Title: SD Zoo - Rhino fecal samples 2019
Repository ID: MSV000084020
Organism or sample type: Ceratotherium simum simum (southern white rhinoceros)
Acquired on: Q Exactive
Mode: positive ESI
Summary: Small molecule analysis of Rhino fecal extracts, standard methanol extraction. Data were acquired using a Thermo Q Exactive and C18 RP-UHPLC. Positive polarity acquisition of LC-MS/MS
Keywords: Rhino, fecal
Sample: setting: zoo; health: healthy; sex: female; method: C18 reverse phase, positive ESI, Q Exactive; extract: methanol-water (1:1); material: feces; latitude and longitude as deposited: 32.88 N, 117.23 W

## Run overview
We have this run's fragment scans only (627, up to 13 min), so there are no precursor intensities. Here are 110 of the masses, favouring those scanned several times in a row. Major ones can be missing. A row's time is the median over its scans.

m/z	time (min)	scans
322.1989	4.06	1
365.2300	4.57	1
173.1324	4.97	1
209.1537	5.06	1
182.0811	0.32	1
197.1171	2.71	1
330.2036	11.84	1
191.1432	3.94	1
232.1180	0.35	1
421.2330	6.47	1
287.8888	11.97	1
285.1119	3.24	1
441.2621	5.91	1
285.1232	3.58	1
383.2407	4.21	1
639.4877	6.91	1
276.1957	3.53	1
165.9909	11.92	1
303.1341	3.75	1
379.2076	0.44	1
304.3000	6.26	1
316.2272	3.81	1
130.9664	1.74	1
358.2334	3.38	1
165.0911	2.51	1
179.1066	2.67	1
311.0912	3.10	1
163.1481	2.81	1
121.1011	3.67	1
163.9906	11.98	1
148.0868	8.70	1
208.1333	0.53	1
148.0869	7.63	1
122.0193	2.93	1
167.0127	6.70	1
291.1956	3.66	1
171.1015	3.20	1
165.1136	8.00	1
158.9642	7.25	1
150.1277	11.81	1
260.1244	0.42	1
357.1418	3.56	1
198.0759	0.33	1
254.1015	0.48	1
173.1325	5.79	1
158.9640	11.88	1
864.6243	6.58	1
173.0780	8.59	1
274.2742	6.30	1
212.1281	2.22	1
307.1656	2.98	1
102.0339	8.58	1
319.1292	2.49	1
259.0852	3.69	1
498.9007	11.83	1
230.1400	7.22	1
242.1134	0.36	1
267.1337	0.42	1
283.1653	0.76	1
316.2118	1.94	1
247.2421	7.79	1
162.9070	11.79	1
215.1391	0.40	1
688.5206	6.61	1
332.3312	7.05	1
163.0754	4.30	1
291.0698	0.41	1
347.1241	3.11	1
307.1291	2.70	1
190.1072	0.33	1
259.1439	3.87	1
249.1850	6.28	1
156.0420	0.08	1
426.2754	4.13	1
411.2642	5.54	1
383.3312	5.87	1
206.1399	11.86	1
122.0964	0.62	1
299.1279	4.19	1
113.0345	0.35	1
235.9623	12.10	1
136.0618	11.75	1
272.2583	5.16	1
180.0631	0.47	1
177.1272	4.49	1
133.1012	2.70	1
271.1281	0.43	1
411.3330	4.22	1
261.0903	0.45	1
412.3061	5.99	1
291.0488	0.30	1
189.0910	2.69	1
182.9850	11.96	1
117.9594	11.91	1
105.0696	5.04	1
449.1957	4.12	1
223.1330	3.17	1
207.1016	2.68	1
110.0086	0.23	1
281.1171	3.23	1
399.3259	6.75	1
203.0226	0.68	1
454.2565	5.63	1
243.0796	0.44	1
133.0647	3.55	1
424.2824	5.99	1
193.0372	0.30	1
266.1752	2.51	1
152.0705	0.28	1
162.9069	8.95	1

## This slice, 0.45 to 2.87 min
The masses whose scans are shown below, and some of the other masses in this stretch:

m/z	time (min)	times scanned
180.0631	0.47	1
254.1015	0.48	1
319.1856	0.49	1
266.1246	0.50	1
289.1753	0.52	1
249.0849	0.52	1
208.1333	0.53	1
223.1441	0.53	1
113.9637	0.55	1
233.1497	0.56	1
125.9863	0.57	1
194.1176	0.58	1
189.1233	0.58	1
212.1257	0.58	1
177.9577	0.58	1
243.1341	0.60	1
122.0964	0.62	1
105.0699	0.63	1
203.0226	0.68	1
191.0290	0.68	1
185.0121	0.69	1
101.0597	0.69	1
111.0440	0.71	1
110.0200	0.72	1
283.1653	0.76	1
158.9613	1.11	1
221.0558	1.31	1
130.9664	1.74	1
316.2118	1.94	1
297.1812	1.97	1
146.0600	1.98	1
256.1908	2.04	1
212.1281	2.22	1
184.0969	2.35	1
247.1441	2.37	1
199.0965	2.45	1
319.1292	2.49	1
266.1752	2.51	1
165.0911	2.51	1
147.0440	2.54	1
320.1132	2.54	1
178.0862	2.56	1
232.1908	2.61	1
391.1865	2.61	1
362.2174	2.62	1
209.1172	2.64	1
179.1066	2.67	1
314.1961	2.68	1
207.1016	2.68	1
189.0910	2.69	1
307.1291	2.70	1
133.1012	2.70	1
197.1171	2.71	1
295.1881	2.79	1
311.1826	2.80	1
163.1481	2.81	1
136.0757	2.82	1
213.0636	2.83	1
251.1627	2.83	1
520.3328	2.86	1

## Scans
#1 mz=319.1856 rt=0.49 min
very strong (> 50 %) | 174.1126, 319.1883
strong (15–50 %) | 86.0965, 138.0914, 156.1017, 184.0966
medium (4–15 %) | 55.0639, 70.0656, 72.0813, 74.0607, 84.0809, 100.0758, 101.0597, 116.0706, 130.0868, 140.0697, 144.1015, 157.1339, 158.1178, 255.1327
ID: Small ions: 174.1126 C8H16NO3+, 158.1178 C8H16NO2+, 157.1339 C8H17N2O+, 156.1017 C8H14NO2+, 138.0914 C8H12NO+, 130.0868 C6H12NO2+, 116.0706 C5H10NO2+, 101.0597 C5H9O2+, 86.0965 C5H12N+, 84.0809 C5H10N+, 72.0813 C4H10N+, 70.0656 C4H8N+. Often a marker: 86.0965 (leucine or isoleucine immonium); isomers are possible. Tentative formulas, best first: C14H27N2O6+, score 0.38. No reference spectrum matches.

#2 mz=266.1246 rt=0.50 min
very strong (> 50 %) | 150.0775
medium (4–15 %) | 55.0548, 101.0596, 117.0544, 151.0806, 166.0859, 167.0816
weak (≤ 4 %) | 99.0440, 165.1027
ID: Likely formula C11H15N5O3 ([M+H]+, ion C11H16N5O3+).
Ranked candidates for C11H15N5O3 [M+H]+: N6-Methyl-deoxyadenosine, CNc1ncnc2c1ncn2C1CC(O)C(CO)O1 22% | something else 78%
Peaks: 167.0816 C8H11N2O2+ | 166.0859 C9H12NO2+ | 150.0775 C6H8N5+ | 117.0544 C5H9O3+ | 101.0596 C5H9O2+ | 55.0548 C4H7+

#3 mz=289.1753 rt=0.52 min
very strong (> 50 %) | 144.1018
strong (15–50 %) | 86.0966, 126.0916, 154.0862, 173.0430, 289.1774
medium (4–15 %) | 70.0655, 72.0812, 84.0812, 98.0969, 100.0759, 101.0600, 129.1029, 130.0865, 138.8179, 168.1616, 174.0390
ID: Ion formula probably C13H25N2O5+.
Peaks: 289.1774 precursor | 174.0390 C6H8NO5+ | 154.0862 C8H12NO2+ | 144.1018 C7H14NO2+ | 130.0865 C6H12NO2+ | 129.1029 C6H13N2O+ | 126.0916 C7H12NO+ | 101.0600 C5H9O2+ | 100.0759 C5H10NO+ | 98.0969 C6H12N+ | 86.0966 C5H12N+ | 84.0812 C5H10N+ | 72.0812 C4H10N+ | 70.0655 C4H8N+

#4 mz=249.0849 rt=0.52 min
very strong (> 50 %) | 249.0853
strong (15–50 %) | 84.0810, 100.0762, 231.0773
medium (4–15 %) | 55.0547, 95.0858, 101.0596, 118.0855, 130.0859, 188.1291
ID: Likely formula C10H14N2O4 ([M+Na]+, ion C10H14N2NaO4+). Another ion of the same compound would help confirm this.
Peaks: 249.0853 precursor | 130.0859 C6H12NO2+ | 118.0855 C5H12NO2+ | 101.0596 C5H9O2+ | 100.0762 C5H10NO+ | 95.0858 C7H11+ | 84.0810 C5H10N+ | 55.0547 C4H7+

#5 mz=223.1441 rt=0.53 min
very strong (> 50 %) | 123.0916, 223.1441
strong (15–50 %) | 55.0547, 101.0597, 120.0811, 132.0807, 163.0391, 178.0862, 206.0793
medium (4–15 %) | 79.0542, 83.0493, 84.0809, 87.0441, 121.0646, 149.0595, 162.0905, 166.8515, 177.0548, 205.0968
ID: Ion formula probably C12H19N2O2+. A better scan would help confirm this.
Peaks: 223.1441 precursor | 178.0862 C10H12NO2+ | 162.0905 C10H12NO+ | 149.0595 C9H9O2+ | 132.0807 C9H10N+ | 123.0916 C7H11N2+ | 121.0646 C8H9O+ | 120.0811 C8H10N+ | 101.0597 C5H9O2+ | 87.0441 C4H7O2+ | 84.0809 C5H10N+ | 83.0493 C5H7O+ | 79.0542 C6H7+ | 55.0547 C4H7+

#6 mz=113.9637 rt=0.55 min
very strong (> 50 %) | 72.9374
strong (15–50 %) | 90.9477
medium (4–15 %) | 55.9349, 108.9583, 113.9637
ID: Probably not a sample metabolite as such: iron adduct ion, FeC2H4NO+.

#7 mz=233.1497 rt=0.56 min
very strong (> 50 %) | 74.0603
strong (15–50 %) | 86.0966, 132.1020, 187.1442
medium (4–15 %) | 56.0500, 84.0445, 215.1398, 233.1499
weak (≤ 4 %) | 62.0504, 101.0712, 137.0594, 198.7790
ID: Likely formula C10H20N2O4 ([M+H]+, ion C10H21N2O4+). Likely class: Carboxylic acids and derivatives.
Peaks: 233.1499 precursor | 215.1398 C10H19N2O3+ | 187.1442 C9H19N2O2+ | 132.1020 C6H14NO2+ | 86.0966 C5H12N+ | 84.0445 C4H6NO+ | 74.0603 C3H8NO+ | 56.0500 C3H6N+

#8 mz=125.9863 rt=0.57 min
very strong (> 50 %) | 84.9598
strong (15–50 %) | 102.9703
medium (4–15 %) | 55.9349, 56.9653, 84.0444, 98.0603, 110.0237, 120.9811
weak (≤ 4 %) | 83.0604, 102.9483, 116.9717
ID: Probably not a sample metabolite as such: calcium adduct ion, CaC3H4NO2+.

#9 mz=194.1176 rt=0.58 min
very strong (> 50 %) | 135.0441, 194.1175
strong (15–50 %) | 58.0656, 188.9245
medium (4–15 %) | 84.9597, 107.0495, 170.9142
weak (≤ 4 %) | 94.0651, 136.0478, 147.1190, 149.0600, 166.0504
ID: [M]+ of C11H16NO2; best candidate, uncertain: (4-carboxyphenyl)methyl-trimethylazanium, C[N+](C)(C)Cc1ccc(C(=O)O)cc1.
Ranked candidates for C11H16NO2 [M]+: (4-carboxyphenyl)methyl-trimethylazanium, C[N+](C)(C)Cc1ccc(C(=O)O)cc1 67% | (3-carboxyphenyl)methyl-trimethylazanium, C[N+](C)(C)Cc1cccc(C(=O)O)c1 3% | something else 30%
Peaks: 194.1175 precursor | 149.0600 C9H9O2+ | 135.0441 C8H7O2+ | 107.0495 C7H7O+ | 94.0651 C6H8N+ | 58.0656 C3H8N+

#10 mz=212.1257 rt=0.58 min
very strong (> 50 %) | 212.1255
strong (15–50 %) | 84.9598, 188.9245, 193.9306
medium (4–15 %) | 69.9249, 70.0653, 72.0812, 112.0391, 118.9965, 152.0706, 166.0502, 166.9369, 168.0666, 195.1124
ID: Ion formula probably C9H19NNaO3+. Another ion of the same compound would help confirm this.

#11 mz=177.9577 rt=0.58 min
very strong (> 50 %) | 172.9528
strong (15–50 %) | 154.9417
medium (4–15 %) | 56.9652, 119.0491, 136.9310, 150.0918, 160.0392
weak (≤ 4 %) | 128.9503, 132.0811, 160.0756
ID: Reads as inorganic or metal-containing ion.

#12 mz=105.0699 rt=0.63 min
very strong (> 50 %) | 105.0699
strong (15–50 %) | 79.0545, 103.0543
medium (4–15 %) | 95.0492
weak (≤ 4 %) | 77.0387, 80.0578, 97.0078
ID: The ion is C8H9+.

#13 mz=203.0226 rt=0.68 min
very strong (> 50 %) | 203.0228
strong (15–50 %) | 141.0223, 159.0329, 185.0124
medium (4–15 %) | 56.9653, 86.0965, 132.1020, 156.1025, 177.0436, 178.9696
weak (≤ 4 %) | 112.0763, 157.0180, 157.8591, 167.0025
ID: Probably not a sample metabolite as such: calcium adduct ion, CaC6H11O5+.

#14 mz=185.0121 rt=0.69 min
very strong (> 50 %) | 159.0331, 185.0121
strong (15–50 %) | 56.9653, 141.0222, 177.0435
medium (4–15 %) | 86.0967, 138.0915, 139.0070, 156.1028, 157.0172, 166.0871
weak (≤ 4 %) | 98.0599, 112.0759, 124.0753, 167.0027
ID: Probably not a sample metabolite as such: calcium adduct ion, CaC6H9O4+.

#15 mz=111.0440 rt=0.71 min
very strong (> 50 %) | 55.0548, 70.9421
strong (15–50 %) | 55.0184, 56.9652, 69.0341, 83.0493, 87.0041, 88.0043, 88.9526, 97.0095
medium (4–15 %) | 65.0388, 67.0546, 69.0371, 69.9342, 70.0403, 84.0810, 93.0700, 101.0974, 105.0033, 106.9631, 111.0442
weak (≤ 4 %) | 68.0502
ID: The ion is C6H7O2+.

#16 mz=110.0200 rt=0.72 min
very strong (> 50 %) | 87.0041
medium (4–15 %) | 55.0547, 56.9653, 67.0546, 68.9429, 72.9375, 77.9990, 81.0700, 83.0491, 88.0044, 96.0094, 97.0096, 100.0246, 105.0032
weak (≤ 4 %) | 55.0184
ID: Reads as inorganic or metal-containing ion. A better scan would help confirm this.

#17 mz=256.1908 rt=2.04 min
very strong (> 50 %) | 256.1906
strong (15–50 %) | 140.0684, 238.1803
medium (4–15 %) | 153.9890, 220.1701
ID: The ion is C14H26NO3+.
Ranked candidates for C14H25NO3 [M+H]+: C=C(C)C1CCC(C)(O)C([N+]2([O-])CCOCC2)C1 12% | CC(CC1=NOC(C)(CC(=O)O)C1)CC(C)(C)C 3% | something else 85%
Peaks: 256.1906 precursor | 238.1803 C14H24NO2+ | 220.1701 C14H22NO+

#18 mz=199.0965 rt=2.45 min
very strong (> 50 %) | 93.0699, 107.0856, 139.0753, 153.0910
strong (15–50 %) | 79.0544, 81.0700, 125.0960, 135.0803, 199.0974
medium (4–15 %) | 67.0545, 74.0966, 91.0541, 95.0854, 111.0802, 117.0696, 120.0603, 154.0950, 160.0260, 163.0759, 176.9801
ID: Likely formula C10H14O4 ([M+H]+, ion C10H15O4+).
Peaks: 199.0974 precursor | 163.0759 C10H11O2+ | 153.0910 C9H13O2+ | 139.0753 C8H11O2+ | 135.0803 C9H11O+ | 125.0960 C8H13O+ | 117.0696 C9H9+ | 111.0802 C7H11O+ | 107.0856 C8H11+ | 95.0854 C7H11+ | 93.0699 C7H9+ | 91.0541 C7H7+ | 81.0700 C6H9+ | 79.0544 C6H7+ | 67.0545 C5H7+

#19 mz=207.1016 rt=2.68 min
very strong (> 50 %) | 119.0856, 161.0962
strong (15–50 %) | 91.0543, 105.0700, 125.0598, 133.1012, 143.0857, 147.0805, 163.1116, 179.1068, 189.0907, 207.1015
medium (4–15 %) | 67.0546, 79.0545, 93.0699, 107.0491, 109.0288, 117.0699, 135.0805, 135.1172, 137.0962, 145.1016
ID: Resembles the [M+H]+ spectrum of Terrecyclic Acid (C=C1C(=O)CC2C3CCC(C(=O)O)C12CC3(C)C, m/z 249.1485); the precursor differs by -C3H6. Ion C12H15O3+, neutral C12H14O3. The scaffold is a hypothesis.
Peaks: 207.1015 precursor | 189.0907 C12H13O2+ | 179.1068 C11H15O2+ | 161.0962 C11H13O+ | 147.0805 C10H11O+ | 145.1016 C11H13+ | 143.0857 C11H11+ | 135.1172 C10H15+ | 135.0805 C9H11O+ | 133.1012 C10H13+ | 119.0856 C9H11+ | 117.0699 C9H9+ | 109.0288 C6H5O2+ | 105.0700 C8H9+ | 93.0699 C7H9+ | 91.0543 C7H7+ | 79.0545 C6H7+

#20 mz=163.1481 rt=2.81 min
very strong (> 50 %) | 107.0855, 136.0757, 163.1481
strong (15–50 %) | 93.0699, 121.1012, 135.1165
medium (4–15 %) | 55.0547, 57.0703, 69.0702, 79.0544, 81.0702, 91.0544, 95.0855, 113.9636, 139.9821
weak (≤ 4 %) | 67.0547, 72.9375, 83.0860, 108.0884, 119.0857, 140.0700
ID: The ion is C12H19+.
Peaks: 163.1481 precursor | 135.1165 C10H15+ | 121.1012 C9H13+ | 107.0855 C8H11+ | 95.0855 C7H11+ | 93.0699 C7H9+ | 91.0544 C7H7+ | 81.0702 C6H9+ | 79.0544 C6H7+ | 69.0702 C5H9+ | 57.0703 C4H9+ | 55.0547 C4H7+

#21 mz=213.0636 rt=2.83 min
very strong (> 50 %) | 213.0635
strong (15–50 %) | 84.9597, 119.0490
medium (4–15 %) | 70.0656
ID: Likely formula C10H10N2O2 ([M+Na]+, ion C10H10N2NaO2+). Another ion of the same compound would help confirm this.
Peaks: 213.0635 precursor | 119.0490 C8H7O+ | 70.0656 C4H8N+

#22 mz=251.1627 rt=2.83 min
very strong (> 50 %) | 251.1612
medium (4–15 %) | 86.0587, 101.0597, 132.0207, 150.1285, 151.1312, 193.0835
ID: Ion formula probably C13H24NaO3+. A better scan would help confirm this.

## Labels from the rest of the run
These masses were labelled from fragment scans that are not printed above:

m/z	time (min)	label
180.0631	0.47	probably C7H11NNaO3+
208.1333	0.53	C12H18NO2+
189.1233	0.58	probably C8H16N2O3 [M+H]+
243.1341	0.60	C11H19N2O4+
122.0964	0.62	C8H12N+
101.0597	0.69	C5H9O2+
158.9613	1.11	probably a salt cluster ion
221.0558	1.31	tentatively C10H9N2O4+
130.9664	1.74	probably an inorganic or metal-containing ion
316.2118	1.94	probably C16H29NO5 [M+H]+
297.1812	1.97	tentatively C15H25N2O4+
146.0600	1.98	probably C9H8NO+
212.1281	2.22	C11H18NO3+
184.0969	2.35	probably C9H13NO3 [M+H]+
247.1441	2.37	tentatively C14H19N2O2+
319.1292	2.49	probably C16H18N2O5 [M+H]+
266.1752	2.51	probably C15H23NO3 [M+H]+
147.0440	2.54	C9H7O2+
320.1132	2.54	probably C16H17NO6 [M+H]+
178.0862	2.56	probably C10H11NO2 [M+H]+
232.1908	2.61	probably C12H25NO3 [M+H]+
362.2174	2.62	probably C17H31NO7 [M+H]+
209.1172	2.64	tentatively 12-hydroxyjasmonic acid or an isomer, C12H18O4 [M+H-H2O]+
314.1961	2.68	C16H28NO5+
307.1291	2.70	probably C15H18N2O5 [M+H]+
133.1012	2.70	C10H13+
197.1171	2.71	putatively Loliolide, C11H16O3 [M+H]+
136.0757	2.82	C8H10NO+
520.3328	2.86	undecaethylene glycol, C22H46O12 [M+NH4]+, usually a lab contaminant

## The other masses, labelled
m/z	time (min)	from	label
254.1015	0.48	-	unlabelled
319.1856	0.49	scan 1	unlabelled
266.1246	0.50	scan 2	probably C11H15N5O3 [M+H]+
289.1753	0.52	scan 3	tentatively C13H25N2O5+
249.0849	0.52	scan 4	probably C10H14N2O4 [M+Na]+
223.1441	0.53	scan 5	tentatively C12H19N2O2+
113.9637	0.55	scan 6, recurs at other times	probably an iron adduct ion (perhaps background, or a peak's tail)
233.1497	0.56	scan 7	probably C10H20N2O4 [M+H]+
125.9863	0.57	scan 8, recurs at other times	probably a calcium adduct ion (perhaps background, or a peak's tail)
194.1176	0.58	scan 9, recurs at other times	tentatively (4-carboxyphenyl)methyl-trimethylazanium, C11H16NO2 [M]+, usually a lab contaminant (perhaps background, or a peak's tail)
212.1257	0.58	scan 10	tentatively C9H19NNaO3+
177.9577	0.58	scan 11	probably an inorganic or metal-containing ion
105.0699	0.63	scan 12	probably C8H9+
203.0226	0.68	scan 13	probably a calcium adduct ion
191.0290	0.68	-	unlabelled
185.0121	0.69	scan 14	probably a calcium adduct ion
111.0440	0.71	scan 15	probably C6H7O2+
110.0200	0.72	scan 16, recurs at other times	probably an inorganic or metal-containing ion (perhaps background, or a peak's tail)
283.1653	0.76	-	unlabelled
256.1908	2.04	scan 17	C14H26NO3+
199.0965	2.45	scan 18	probably C10H14O4 [M+H]+
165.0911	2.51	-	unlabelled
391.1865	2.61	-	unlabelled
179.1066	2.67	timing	probably [M+H-H2O]+ of the molecule that gives 197.1171 (putatively Loliolide)
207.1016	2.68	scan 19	probably C12H14O3 [M+H]+
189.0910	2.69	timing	probably [M+H-H2O]+ of the molecule that gives 207.1016 (C12H14O3)
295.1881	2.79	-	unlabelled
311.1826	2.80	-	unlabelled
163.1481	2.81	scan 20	C12H19+
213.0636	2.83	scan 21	probably C10H10N2O2 [M+Na]+
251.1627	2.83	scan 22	tentatively C13H24NaO3+

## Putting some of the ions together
- At 2.68 min, 2 masses probably come from one molecule, C12H14O3: 207.1016 [M+H]+ and 189.0910 [M+H-H2O]+.
- At 2.71 min, 2 masses probably come from one molecule, putatively Loliolide (C11H16O3): 197.1171 [M+H]+ and 179.1066 [M+H-H2O]+.